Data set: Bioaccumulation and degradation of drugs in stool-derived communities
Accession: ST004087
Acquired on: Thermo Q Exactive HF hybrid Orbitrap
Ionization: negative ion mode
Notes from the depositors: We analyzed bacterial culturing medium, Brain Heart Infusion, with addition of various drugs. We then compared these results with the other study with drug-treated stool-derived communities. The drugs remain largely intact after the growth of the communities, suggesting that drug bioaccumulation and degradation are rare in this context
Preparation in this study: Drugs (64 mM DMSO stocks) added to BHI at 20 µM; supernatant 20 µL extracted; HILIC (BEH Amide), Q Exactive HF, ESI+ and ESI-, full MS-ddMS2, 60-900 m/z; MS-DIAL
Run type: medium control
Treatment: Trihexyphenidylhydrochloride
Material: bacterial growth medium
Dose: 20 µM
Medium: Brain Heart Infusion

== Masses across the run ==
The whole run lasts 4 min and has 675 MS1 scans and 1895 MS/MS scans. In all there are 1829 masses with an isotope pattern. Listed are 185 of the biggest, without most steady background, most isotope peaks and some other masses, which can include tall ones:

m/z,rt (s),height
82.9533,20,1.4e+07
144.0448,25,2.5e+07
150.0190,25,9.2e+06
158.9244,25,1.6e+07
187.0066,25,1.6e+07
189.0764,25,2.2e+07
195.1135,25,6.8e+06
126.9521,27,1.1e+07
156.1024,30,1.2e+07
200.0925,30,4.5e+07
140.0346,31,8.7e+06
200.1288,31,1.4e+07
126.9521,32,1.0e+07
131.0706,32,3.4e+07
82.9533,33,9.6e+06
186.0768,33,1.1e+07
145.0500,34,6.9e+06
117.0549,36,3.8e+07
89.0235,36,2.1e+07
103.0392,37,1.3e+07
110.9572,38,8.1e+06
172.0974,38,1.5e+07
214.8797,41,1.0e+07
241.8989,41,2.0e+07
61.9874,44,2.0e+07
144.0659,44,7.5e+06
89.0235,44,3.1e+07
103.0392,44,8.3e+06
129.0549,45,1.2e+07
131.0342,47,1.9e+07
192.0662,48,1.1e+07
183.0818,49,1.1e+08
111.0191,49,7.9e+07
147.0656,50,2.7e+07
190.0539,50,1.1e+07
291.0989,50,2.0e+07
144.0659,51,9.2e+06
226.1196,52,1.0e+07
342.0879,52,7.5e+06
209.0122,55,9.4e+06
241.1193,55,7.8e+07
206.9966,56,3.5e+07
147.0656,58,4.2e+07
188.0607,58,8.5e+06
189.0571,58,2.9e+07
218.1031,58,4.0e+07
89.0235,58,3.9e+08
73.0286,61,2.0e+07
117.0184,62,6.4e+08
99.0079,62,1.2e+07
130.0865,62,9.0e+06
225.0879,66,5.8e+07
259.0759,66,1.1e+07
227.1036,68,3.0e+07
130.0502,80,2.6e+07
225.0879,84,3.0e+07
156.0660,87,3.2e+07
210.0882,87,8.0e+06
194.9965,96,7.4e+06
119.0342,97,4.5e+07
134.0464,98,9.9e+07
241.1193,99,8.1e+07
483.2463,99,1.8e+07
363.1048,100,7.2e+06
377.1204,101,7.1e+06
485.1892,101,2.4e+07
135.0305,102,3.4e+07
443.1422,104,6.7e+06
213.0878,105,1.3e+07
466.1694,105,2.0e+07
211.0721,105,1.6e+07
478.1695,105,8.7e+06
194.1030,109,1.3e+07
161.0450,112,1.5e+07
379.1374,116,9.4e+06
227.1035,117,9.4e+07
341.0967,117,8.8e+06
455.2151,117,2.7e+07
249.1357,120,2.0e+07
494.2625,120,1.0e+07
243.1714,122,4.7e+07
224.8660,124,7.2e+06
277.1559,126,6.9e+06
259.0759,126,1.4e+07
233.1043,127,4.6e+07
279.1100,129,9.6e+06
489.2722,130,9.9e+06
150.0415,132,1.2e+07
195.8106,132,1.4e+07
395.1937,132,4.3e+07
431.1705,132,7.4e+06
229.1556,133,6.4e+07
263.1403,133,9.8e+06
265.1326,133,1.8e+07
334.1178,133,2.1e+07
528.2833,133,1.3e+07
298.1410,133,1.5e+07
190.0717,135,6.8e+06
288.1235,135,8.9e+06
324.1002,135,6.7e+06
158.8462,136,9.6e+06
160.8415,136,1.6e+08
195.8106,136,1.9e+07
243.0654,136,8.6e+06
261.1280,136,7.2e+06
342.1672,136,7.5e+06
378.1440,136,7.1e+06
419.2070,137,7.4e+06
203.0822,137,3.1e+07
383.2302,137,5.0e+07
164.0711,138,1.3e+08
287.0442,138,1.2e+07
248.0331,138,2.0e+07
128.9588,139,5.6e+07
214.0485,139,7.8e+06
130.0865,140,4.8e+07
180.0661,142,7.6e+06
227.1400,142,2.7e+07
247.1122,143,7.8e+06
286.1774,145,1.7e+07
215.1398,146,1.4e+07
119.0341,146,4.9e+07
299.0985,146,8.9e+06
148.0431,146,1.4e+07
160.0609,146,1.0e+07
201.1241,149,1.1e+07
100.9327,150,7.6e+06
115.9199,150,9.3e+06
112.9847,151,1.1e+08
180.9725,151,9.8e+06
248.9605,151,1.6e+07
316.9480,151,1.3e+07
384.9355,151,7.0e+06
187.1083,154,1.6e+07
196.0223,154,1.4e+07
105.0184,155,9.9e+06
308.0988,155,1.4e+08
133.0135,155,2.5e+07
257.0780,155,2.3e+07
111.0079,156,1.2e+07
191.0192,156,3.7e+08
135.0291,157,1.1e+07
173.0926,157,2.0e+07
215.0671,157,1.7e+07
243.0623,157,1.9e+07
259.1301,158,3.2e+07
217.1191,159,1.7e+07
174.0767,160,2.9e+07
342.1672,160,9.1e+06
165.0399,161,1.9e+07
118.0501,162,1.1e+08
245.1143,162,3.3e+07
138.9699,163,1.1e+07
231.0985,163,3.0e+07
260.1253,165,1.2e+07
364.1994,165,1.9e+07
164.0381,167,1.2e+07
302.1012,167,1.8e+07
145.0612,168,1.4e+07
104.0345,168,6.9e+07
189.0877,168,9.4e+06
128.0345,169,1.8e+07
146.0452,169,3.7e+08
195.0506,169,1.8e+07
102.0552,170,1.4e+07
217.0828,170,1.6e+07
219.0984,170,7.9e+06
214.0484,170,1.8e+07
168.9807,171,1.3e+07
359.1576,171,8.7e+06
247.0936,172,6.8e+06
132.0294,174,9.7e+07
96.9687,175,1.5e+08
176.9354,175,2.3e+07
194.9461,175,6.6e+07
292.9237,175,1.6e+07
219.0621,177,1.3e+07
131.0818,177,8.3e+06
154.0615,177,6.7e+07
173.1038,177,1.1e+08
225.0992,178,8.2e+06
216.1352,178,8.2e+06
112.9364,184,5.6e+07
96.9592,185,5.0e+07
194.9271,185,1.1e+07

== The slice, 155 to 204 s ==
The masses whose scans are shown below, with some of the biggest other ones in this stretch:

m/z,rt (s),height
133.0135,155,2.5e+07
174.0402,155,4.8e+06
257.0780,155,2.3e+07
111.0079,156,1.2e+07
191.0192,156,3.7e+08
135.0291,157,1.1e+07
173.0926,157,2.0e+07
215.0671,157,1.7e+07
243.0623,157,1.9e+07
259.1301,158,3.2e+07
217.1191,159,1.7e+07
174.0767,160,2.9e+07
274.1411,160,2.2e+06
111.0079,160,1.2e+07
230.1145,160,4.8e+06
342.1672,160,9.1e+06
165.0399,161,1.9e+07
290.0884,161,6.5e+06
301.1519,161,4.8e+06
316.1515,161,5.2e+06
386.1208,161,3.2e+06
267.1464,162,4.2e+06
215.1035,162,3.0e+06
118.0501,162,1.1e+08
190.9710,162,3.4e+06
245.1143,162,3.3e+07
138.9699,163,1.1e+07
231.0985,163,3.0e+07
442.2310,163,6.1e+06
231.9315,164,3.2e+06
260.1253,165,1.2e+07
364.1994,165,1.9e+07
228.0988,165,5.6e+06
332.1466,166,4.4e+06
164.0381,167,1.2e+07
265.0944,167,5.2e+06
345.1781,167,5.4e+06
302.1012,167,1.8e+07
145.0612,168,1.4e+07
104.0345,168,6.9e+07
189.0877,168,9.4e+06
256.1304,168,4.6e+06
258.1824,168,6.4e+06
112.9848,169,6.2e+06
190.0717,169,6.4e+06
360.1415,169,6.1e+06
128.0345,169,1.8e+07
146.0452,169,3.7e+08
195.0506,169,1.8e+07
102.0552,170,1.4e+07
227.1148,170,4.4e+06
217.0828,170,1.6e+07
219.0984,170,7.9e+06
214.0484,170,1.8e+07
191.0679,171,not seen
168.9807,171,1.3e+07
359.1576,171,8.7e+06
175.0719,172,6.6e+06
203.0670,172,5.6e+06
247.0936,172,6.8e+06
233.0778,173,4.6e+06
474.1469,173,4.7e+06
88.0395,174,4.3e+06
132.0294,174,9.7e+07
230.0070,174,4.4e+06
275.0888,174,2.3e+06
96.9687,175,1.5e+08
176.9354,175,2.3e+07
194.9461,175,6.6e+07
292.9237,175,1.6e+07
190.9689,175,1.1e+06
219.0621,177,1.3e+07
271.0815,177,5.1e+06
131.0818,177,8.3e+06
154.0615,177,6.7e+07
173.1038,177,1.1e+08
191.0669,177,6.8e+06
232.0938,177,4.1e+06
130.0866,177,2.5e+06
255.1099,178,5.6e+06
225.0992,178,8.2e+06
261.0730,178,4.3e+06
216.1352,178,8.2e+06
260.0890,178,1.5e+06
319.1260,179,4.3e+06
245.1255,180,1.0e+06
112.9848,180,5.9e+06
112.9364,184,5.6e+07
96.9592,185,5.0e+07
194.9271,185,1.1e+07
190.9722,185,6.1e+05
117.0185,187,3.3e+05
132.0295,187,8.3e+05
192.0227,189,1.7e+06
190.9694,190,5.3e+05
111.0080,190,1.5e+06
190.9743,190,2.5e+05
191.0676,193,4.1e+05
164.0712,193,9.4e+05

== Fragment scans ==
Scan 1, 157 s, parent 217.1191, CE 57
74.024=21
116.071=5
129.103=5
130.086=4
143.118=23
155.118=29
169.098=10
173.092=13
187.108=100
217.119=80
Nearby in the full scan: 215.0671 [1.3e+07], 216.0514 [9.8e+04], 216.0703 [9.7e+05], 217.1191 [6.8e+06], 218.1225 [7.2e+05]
Likely formula C9H18N2O4 ([M-H]-, ion C9H17N2O4-). Class: Carboxylic acids and derivatives.
Peak assignments: 74.024: C2H4NO2-; 116.071: C5H10NO2-; 129.103: C6H13N2O-; 130.086: C6H12NO2-; 143.118: C7H15N2O-; 155.118: C8H15N2O-; 169.098: C8H13N2O2-; 173.092: C7H13N2O3-; 187.108: C8H15N2O3-; 217.119: precursor
Ranked candidates for C9H18N2O4 [M-H]-: Leu-Ser, CC(C)CC(N)C(=O)NC(CO)C(=O)O, p=16%; isoleucylserine, CCC(C)C(N)C(=O)NC(CO)C(=O)O, p=11%; not listed, p=73%

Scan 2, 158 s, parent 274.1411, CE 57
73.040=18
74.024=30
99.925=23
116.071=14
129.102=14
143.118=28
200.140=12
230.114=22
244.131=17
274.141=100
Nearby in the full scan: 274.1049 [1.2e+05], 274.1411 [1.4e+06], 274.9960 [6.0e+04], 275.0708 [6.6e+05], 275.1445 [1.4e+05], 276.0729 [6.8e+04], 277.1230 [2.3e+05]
Likely formula C11H21N3O5 ([M-H]-, ion C11H20N3O5-). Class: Carboxylic acids and derivatives.
Peak assignments: 73.040: C2H5N2O-; 74.024: C2H4NO2-; 116.071: C5H10NO2-; 129.102: C6H13N2O-; 143.118: C7H15N2O-; 200.140: C9H18N3O2-; 230.114: C9H16N3O4-; 244.131: C10H18N3O4-; 274.141: precursor

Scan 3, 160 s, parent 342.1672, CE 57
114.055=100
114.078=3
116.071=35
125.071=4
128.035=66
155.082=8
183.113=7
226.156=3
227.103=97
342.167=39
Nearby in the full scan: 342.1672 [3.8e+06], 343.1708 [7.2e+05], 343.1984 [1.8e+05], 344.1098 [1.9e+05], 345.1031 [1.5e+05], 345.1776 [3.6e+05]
The ion is C15H24N3O6-. Class: Carboxylic acids and derivatives.
Peak assignments: 114.055: C5H8NO2-; 116.071: C5H10NO2-; 128.035: C5H6NO3-; 155.082: C7H11N2O2-; 183.113: C9H15N2O2-; 227.103: C10H15N2O4-; 342.167: precursor

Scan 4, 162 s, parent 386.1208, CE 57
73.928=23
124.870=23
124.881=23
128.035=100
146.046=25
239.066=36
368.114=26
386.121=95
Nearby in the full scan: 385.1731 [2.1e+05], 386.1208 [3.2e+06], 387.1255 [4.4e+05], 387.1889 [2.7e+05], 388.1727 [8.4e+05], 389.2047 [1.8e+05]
The ion is C15H20N3O9-.
Peak assignments: 128.035: C5H6NO3-; 146.046: C5H8NO4-; 239.066: C10H11N2O5-; 386.121: precursor

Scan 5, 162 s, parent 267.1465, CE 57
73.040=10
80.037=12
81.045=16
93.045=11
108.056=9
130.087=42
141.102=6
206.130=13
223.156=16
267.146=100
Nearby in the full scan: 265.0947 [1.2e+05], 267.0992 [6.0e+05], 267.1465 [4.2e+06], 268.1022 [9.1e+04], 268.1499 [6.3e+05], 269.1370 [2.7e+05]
[M-H]- of C12H20N4O3; a weak lead is Histidinyl-Leucine, CC(C)CC(NC(=O)C(N)Cc1c[nH]cn1)C(=O)O or something close to it. Class: Carboxylic acids and derivatives.
Peak assignments: 73.040: C2H5N2O-; 81.045: C4H5N2-; 93.045: C5H5N2-; 108.056: C5H6N3-; 130.087: C6H12NO2-; 141.102: C7H13N2O-; 206.130: C11H16N3O-; 223.156: C11H19N4O-; 267.146: precursor
Ranked candidates for C12H20N4O3 [M-H]-: Histidinyl-Leucine, CC(C)CC(NC(=O)C(N)Cc1c[nH]cn1)C(=O)O, p=26%; Histidinyl-Isoleucine, CCC(C)C(NC(=O)C(N)Cc1c[nH]cn1)C(=O)O, p=16%; not listed, p=58%

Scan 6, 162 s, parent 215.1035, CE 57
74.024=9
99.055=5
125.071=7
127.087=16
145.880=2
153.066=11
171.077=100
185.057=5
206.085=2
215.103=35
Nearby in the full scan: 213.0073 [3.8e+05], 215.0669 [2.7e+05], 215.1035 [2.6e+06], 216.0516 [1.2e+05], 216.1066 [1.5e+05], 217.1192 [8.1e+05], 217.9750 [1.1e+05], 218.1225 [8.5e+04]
[M-H]- of C9H16N2O4; probably prolylthreonine, CC(O)C(NC(=O)C1CCCN1)C(=O)O or a near isomer.
Peak assignments: 74.024: C2H4NO2-; 99.055: C4H7N2O-; 125.071: C6H9N2O-; 127.087: C6H11N2O-; 153.066: C7H9N2O2-; 171.077: C7H11N2O3-; 185.057: C7H9N2O4-; 215.103: precursor

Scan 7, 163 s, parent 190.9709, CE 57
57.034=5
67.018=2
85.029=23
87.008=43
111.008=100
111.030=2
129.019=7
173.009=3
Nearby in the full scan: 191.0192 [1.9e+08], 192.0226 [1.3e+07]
No confident formula. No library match. The spectrum may be mixed.

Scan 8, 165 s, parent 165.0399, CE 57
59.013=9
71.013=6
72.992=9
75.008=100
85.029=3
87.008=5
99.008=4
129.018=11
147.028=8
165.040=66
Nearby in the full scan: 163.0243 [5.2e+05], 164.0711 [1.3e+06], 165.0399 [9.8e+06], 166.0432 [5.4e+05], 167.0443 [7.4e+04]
Likely Xylonic acid, O=C(O)C(O)C(O)C(O)CO (C5H10O6, [M-H]-). Class: Organooxygen compounds.
Peak assignments: 59.013: C2H3O2- acetate or sugar cross-ring ion; 71.013: C3H3O2-; 72.992: C2HO3-; 75.008: C2H3O3-; 87.008: C3H3O3-; 129.018: C5H5O4-; 147.028: C5H7O5-; 165.040: precursor
Ranked candidates for C5H10O6 [M-H]-: Xylonic acid, O=C(O)C(O)C(O)C(O)CO, p=78%; not listed, p=22%

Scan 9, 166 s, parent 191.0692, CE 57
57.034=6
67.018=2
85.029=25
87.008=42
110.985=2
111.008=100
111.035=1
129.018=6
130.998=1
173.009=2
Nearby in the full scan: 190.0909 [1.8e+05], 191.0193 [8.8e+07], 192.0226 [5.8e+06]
Ion formula probably C6H11N2O5-. This scan alone may not settle the call. The spectrum may be mixed.
Peak assignments: 57.034: C3H5O-; 85.029: C4H5O2-; 87.008: C3H3O3-; 111.008: C5H3O3-; 129.018: C5H5O4-

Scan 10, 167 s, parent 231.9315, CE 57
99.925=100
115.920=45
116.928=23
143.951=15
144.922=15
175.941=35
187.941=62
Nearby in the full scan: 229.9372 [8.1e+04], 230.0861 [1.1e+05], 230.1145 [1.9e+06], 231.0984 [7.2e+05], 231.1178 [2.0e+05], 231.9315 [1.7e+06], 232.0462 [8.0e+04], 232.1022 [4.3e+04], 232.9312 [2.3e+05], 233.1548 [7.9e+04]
Likely inorganic or metal-containing ion.

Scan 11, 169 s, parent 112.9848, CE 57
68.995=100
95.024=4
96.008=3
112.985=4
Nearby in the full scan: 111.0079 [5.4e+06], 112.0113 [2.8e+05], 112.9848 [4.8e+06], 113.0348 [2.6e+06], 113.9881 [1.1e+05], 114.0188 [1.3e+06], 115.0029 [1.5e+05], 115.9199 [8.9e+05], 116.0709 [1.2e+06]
Tentatively Trifluoroacetic acid, O=C(O)C(F)(F)F (C2HF3O2, [M-H]-).
Peak assignments: 68.995: CF3-; 112.985: precursor
Ranked candidates for C2HF3O2 [M-H]-: Trifluoroacetic acid, O=C(O)C(F)(F)F, p=60%; not listed, p=40%

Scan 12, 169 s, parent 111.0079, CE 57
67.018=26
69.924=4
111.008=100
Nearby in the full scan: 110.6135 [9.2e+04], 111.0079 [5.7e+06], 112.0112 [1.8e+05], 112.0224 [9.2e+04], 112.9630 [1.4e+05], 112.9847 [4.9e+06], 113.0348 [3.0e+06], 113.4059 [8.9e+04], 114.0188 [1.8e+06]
Likely formula C5H4O3 ([M-H]-, ion C5H3O3-). This scan alone may not settle the call.
Peak assignments: 67.018: C4H3O-; 111.008: precursor
Ranked candidates for C5H4O3 [M-H]-: 3-Furoic acid, O=C(O)c1ccoc1, p=32%; 2-Furoic acid, O=C(O)c1ccco1, p=6%; 4-hydroxy-5-methylidenefuran-2-one, C=C1OC(=O)C=C1O, p=4%; not listed, p=58%

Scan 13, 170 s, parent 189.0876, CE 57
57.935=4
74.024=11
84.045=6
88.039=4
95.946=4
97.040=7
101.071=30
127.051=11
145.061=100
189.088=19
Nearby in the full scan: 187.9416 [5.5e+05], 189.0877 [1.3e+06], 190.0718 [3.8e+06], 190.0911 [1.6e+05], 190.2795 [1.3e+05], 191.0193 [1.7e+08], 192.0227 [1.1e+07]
[M-H]- of C7H14N2O4; a weak lead is alanyl-threonine, CC(N)C(=O)NC(C(=O)O)C(C)O or something close to it. Class: Carboxylic acids and derivatives.
Peak assignments: 74.024: C2H4NO2-; 84.045: C4H6NO-; 88.039: C3H6NO2-; 97.040: C4H5N2O-; 101.071: C4H9N2O-; 127.051: C5H7N2O2-; 145.061: C5H9N2O3-; 189.088: precursor

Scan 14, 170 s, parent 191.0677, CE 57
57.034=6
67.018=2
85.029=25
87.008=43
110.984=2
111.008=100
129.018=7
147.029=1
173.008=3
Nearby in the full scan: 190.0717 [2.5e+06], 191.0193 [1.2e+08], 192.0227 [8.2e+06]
Ion formula probably C6H11N2O5-. The spectrum may be mixed.
Peak assignments: 57.034: C3H5O-; 85.029: C4H5O2-; 87.008: C3H3O3-; 111.008: C5H3O3-; 129.018: C5H5O4-

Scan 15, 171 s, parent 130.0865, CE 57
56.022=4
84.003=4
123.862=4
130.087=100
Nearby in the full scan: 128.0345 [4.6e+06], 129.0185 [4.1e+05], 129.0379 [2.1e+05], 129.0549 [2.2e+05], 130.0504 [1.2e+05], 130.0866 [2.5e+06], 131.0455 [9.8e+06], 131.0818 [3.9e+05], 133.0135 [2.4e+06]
Ion formula probably C6H12NO2-. May be an in-source fragment.

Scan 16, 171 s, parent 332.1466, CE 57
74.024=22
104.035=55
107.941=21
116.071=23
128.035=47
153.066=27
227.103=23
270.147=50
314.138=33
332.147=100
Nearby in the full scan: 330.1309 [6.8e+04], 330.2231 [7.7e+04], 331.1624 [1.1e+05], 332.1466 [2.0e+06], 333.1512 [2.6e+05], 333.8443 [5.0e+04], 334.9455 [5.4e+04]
[M-H]- of C13H23N3O7; probably Val-Glu-Ser, CC(C)C(N)C(=O)NC(CCC(=O)O)C(=O)NC(CO)C(=O)O or a near isomer.
Peak assignments: 74.024: C2H4NO2-; 104.035: C3H6NO3-; 116.071: C5H10NO2-; 128.035: C5H6NO3-; 153.066: C7H9N2O2-; 227.103: C10H15N2O4-; 270.147: C12H20N3O4-; 332.147: precursor

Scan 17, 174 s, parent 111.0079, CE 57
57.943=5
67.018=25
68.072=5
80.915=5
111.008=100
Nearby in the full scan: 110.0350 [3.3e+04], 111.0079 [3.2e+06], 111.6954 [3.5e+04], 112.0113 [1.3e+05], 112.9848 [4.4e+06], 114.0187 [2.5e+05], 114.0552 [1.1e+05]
Likely formula C5H4O3 ([M-H]-, ion C5H3O3-).
Peak assignments: 67.018: C4H3O-; 111.008: precursor
Ranked candidates for C5H4O3 [M-H]-: 3-Furoic acid, O=C(O)c1ccoc1, p=36%; 2-Furoic acid, O=C(O)c1ccco1, p=7%; Itaconic anhydride, C=C1CC(=O)OC1=O, p=3%; not listed, p=54%

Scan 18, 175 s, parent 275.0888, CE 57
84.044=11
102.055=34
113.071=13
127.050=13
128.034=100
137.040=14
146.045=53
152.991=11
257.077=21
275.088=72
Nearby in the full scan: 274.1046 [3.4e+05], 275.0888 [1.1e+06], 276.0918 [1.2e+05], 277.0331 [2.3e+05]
The ion is C10H15N2O7-. Class: Carboxylic acids and derivatives.
Peak assignments: 84.044: C4H6NO-; 102.055: C4H8NO2-; 113.071: C5H9N2O-; 127.050: C5H7N2O2-; 128.034: C5H6NO3-; 146.045: C5H8NO4-; 257.077: C10H13N2O6-; 275.088: precursor

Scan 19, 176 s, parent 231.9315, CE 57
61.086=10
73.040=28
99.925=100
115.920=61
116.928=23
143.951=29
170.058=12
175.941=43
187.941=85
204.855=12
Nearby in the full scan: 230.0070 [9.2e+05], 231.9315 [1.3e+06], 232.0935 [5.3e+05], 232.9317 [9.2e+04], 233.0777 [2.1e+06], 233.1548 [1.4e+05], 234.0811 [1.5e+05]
Likely inorganic or metal-containing ion.

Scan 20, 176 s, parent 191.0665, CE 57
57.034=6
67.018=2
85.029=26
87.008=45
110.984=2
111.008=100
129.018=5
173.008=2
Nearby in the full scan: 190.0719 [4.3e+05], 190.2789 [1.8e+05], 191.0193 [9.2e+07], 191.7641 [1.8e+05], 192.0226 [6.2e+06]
Ion formula probably C6H11N2O5-. The spectrum may be mixed.
Peak assignments: 57.034: C3H5O-; 85.029: C4H5O2-; 87.008: C3H3O3-; 111.008: C5H3O3-; 129.018: C5H5O4-

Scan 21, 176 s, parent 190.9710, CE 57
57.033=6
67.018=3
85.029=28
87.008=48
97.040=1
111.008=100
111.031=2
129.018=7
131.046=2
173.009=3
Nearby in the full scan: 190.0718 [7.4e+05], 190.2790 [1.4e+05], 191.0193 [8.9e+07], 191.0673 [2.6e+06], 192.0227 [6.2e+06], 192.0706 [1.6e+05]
No confident formula. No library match. The spectrum may be mixed.

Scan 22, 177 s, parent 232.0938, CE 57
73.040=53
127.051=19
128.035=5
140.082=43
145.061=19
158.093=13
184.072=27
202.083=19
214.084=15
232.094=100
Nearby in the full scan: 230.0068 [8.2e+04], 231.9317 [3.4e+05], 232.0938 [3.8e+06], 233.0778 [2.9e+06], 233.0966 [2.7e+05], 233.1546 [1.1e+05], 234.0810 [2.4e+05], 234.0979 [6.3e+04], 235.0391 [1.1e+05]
The ion is C8H14N3O5-. Class: Carboxylic acids and derivatives.
Peak assignments: 73.040: C2H5N2O-; 127.051: C5H7N2O2-; 128.035: C5H6NO3-; 140.082: C6H10N3O-; 145.061: C5H9N2O3-; 158.093: C6H12N3O2-; 184.072: C7H10N3O3-; 202.083: C7H12N3O4-; 214.084: C8H12N3O4-; 232.094: precursor

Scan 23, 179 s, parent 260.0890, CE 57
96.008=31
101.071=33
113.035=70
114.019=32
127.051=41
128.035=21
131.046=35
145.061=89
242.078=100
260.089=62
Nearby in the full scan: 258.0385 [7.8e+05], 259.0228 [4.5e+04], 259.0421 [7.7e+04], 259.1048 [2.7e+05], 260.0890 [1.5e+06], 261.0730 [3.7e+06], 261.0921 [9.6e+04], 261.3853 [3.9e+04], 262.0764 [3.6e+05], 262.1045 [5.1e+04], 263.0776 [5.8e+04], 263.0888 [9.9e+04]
The ion is C9H14N3O6-. Class: Carboxylic acids and derivatives.
Peak assignments: 96.008: C4H2NO2-; 101.071: C4H9N2O-; 113.035: C4H5N2O2-; 114.019: C4H4NO3-; 127.051: C5H7N2O2-; 128.035: C5H6NO3-; 131.046: C4H7N2O3-; 145.061: C5H9N2O3-; 242.078: C9H12N3O5-; 260.089: precursor

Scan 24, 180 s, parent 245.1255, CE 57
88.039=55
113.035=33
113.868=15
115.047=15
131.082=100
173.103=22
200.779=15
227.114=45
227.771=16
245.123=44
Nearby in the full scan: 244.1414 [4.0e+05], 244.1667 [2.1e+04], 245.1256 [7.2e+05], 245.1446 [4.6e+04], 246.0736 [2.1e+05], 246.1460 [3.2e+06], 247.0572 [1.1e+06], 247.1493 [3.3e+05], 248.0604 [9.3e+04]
The ion is C9H17N4O4-. Class: Carboxylic acids and derivatives.
Peak assignments: 88.039: C3H6NO2-; 113.035: C4H5N2O2-; 131.082: C5H11N2O2-; 173.103: C6H13N4O2-; 227.114: C9H15N4O3-; 245.123: precursor

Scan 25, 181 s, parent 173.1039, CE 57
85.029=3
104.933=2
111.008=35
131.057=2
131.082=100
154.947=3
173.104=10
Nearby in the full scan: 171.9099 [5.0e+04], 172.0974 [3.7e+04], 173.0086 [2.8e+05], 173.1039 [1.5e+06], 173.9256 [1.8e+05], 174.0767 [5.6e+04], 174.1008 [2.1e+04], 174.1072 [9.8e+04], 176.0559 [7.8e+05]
Tentatively Arginine, NC(N)=NCCCC(N)C(=O)O (C6H14N4O2, [M-H]-). Class: Carboxylic acids and derivatives.
Peak assignments: 131.082: C5H11N2O2-; 173.104: precursor
Ranked candidates for C6H14N4O2 [M-H]-: Arginine, NC(N)=NCCCC(N)C(=O)O, p=66%; not listed, p=34%

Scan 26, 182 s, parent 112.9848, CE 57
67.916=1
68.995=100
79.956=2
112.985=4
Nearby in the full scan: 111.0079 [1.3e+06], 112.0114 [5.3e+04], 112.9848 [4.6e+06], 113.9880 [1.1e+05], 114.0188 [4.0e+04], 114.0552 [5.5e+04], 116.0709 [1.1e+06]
Tentatively Trifluoroacetic acid, O=C(O)C(F)(F)F (C2HF3O2, [M-H]-).
Peak assignments: 68.995: CF3-; 112.985: precursor
Ranked candidates for C2HF3O2 [M-H]-: Trifluoroacetic acid, O=C(O)C(F)(F)F, p=54%; not listed, p=46%

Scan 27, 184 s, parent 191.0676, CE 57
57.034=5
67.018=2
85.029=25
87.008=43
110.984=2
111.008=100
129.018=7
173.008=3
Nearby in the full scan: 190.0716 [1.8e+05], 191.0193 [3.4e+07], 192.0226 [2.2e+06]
Ion formula probably C6H11N2O5-. The spectrum may be mixed.
Peak assignments: 57.034: C3H5O-; 85.029: C4H5O2-; 87.008: C3H3O3-; 111.008: C5H3O3-; 129.018: C5H5O4-

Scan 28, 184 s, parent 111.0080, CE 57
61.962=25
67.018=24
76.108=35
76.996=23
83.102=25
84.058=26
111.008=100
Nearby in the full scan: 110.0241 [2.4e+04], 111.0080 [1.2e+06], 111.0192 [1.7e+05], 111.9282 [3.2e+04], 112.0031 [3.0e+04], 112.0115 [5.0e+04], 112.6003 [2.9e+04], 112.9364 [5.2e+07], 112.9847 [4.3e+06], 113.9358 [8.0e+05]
Ion formula probably C5H3O3-. Some main peaks are unassigned, so the spectrum may be mixed.

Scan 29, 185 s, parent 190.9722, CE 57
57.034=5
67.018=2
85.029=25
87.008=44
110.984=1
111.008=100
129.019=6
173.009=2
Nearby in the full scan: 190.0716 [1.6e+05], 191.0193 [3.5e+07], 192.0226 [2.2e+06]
No confident formula. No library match. The spectrum may be mixed.

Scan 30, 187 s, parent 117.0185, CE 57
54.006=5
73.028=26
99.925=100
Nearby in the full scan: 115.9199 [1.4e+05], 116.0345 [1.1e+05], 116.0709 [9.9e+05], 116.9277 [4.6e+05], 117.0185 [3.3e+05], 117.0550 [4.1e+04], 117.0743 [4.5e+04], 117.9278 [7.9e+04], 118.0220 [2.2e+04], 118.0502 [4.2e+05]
Ion formula probably C4H5O4-. The spectrum may be mixed.

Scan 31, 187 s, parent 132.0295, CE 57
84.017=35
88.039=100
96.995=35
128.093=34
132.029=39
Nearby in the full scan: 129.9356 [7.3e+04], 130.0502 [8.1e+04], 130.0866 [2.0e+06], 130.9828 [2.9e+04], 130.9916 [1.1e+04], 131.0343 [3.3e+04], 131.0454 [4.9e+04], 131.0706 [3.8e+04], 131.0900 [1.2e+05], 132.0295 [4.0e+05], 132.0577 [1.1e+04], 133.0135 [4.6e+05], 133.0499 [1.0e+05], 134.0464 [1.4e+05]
Likely formula C4H7NO4 ([M-H]-, ion C4H6NO4-).

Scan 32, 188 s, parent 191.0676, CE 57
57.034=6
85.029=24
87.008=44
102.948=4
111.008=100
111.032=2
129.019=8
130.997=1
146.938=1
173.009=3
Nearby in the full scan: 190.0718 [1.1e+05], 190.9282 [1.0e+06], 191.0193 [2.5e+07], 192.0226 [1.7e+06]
Ion formula probably C6H11N2O5-. The spectrum may be mixed.
Peak assignments: 57.034: C3H5O-; 85.029: C4H5O2-; 87.008: C3H3O3-; 111.008: C5H3O3-; 129.019: C5H5O4-

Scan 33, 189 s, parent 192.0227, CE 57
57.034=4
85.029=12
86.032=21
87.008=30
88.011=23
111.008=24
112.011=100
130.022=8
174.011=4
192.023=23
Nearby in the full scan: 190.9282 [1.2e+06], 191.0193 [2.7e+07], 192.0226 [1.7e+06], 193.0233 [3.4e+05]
The ion is C6H7O7-. What was isolated is the M+1 isotope of that ion.

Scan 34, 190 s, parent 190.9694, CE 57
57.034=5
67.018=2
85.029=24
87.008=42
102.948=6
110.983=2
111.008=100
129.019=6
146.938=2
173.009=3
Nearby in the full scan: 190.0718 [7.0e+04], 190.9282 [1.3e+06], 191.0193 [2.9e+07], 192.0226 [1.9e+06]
No confident formula. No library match. The spectrum may be mixed.

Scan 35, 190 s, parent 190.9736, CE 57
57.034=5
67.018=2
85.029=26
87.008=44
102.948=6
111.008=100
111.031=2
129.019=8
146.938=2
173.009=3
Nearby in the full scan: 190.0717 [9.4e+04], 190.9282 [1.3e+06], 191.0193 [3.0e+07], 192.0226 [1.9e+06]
Mass differences fit HPO3 to 111.008. Ranked ion formulas (unconfirmed): C5H4O6P-, score 0.36. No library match. The spectrum may be mixed.

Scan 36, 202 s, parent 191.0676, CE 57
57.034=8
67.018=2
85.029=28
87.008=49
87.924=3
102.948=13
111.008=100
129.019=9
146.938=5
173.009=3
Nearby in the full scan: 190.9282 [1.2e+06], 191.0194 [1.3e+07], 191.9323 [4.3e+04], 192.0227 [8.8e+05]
Ion formula probably C6H11N2O5-. The spectrum may be mixed.
Peak assignments: 57.034: C3H5O-; 85.029: C4H5O2-; 87.008: C3H3O3-; 111.008: C5H3O3-; 129.019: C5H5O4-

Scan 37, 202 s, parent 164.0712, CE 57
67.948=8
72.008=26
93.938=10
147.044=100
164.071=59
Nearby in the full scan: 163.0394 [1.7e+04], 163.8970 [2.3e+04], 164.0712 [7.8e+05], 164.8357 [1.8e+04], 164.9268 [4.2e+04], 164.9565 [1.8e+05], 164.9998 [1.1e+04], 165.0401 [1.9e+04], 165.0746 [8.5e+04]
Likely formula C9H11NO2 ([M-H]-, ion C9H10NO2-). This scan alone may not settle the call.
Peak assignments: 72.008: C2H2NO2-; 147.044: C9H7O2-; 164.071: precursor
Ranked candidates for C9H11NO2 [M-H]-: Phenylalanine, NC(Cc1ccccc1)C(=O)O, p=13%; not listed, p=87%

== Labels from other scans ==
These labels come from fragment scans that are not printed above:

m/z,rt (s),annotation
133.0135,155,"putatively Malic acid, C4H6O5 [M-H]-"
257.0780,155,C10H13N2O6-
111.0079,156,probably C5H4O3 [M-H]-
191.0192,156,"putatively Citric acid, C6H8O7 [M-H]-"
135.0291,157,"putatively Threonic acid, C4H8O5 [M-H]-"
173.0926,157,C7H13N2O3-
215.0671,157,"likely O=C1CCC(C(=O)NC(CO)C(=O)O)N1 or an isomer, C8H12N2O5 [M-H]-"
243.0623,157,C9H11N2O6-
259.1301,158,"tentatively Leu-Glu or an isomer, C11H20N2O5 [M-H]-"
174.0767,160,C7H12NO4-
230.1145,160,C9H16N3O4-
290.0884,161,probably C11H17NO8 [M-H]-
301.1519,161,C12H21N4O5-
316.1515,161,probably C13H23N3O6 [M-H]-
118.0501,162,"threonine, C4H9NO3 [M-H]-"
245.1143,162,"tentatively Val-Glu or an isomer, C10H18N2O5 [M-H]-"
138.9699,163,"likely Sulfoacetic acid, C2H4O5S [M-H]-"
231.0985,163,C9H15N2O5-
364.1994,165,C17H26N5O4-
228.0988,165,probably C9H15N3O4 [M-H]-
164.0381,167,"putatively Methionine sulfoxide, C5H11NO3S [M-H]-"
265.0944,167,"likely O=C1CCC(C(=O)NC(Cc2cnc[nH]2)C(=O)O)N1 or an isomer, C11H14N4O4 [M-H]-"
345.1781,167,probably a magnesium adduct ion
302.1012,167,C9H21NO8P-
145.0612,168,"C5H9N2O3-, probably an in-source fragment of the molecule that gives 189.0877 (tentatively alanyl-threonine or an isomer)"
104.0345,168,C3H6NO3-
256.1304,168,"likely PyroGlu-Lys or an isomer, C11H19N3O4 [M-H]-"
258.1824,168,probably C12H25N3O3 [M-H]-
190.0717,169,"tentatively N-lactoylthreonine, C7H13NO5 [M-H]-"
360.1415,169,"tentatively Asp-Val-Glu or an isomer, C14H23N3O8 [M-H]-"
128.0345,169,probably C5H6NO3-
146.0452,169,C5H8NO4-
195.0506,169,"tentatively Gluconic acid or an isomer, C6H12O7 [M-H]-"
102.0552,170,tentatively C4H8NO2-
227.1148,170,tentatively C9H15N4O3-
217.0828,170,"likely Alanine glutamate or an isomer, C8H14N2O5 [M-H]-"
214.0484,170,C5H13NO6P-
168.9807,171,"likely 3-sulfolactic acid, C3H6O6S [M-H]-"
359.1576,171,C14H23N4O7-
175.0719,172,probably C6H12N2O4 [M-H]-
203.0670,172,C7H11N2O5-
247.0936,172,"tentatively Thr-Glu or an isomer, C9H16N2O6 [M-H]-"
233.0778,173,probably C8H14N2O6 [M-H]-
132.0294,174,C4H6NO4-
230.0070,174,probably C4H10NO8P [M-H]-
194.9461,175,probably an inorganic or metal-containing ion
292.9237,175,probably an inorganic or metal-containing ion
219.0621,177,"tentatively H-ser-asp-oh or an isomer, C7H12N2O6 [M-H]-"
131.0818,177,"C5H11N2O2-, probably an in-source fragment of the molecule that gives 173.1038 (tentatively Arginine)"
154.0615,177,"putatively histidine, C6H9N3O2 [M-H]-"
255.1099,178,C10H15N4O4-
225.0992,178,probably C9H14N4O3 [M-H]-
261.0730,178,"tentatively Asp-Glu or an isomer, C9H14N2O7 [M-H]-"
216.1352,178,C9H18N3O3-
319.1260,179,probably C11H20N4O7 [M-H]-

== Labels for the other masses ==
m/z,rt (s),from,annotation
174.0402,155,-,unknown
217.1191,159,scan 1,probably C9H18N2O4 [M-H]-
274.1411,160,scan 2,probably C11H21N3O5 [M-H]-
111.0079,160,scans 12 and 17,probably C5H4O3 [M-H]-
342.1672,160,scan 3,C15H24N3O6-
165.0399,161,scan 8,"likely Xylonic acid, C5H10O6 [M-H]-"
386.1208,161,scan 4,C15H20N3O9-
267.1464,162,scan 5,"tentatively Histidinyl-Leucine or an isomer, C12H20N4O3 [M-H]-"
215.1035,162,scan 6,"likely prolylthreonine or an isomer, C9H16N2O4 [M-H]-"
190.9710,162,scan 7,unknown
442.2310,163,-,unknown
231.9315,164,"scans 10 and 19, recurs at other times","probably an inorganic or metal-containing ion (perhaps background, or a peak's tail)"
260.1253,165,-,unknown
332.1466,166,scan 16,"likely Val-Glu-Ser or an isomer, C13H23N3O7 [M-H]-"
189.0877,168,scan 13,"tentatively alanyl-threonine or an isomer, C7H14N2O4 [M-H]-"
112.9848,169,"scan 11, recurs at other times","tentatively Trifluoroacetic acid, C2HF3O2 [M-H]-, usually a lab contaminant (perhaps background, or a peak's tail)"
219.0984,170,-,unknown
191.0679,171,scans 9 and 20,"tentatively C6H11N2O5- (the spectrum may be mixed) (not in the survey scan, so doubtful)"
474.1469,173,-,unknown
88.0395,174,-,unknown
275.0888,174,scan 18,C10H15N2O7-
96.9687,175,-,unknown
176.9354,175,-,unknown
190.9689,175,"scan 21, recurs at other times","unknown (perhaps background, or a peak's tail)"
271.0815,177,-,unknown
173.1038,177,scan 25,"tentatively Arginine, C6H14N4O2 [M-H]-"
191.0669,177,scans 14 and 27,tentatively C6H11N2O5- (the spectrum may be mixed)
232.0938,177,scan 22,C8H14N3O5-
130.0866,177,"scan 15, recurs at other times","tentatively C6H12NO2- (perhaps background, or a peak's tail)"
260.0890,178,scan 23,C9H14N3O6-
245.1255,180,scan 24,C9H17N4O4-
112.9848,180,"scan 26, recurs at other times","tentatively Trifluoroacetic acid, C2HF3O2 [M-H]-, usually a lab contaminant (perhaps background, or a peak's tail)"
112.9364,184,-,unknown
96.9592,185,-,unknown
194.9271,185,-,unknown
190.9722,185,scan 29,unknown
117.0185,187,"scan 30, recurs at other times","tentatively C4H5O4- (the spectrum may be mixed) (perhaps background, or a peak's tail)"
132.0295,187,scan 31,probably C4H7NO4 [M-H]-
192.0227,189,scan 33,perhaps an isotope peak of C6H7O7-
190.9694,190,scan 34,unknown
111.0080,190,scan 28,tentatively C5H3O3- (the spectrum may be mixed)
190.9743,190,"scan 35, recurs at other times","unknown (perhaps background, or a peak's tail)"
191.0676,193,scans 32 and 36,tentatively C6H11N2O5- (the spectrum may be mixed)
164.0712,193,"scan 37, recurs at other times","probably C9H11NO2 [M-H]- (perhaps background, or a peak's tail)"

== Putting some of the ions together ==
- At 168 s, 2 masses probably come from one molecule, tentatively alanyl-threonine or an isomer (C7H14N2O4): 189.0877 [M-H]- and 145.0612 fragment.
- At 177 s, 2 masses probably come from one molecule, tentatively Arginine (C6H14N4O2): 173.1038 [M-H]- and 131.0818 fragment.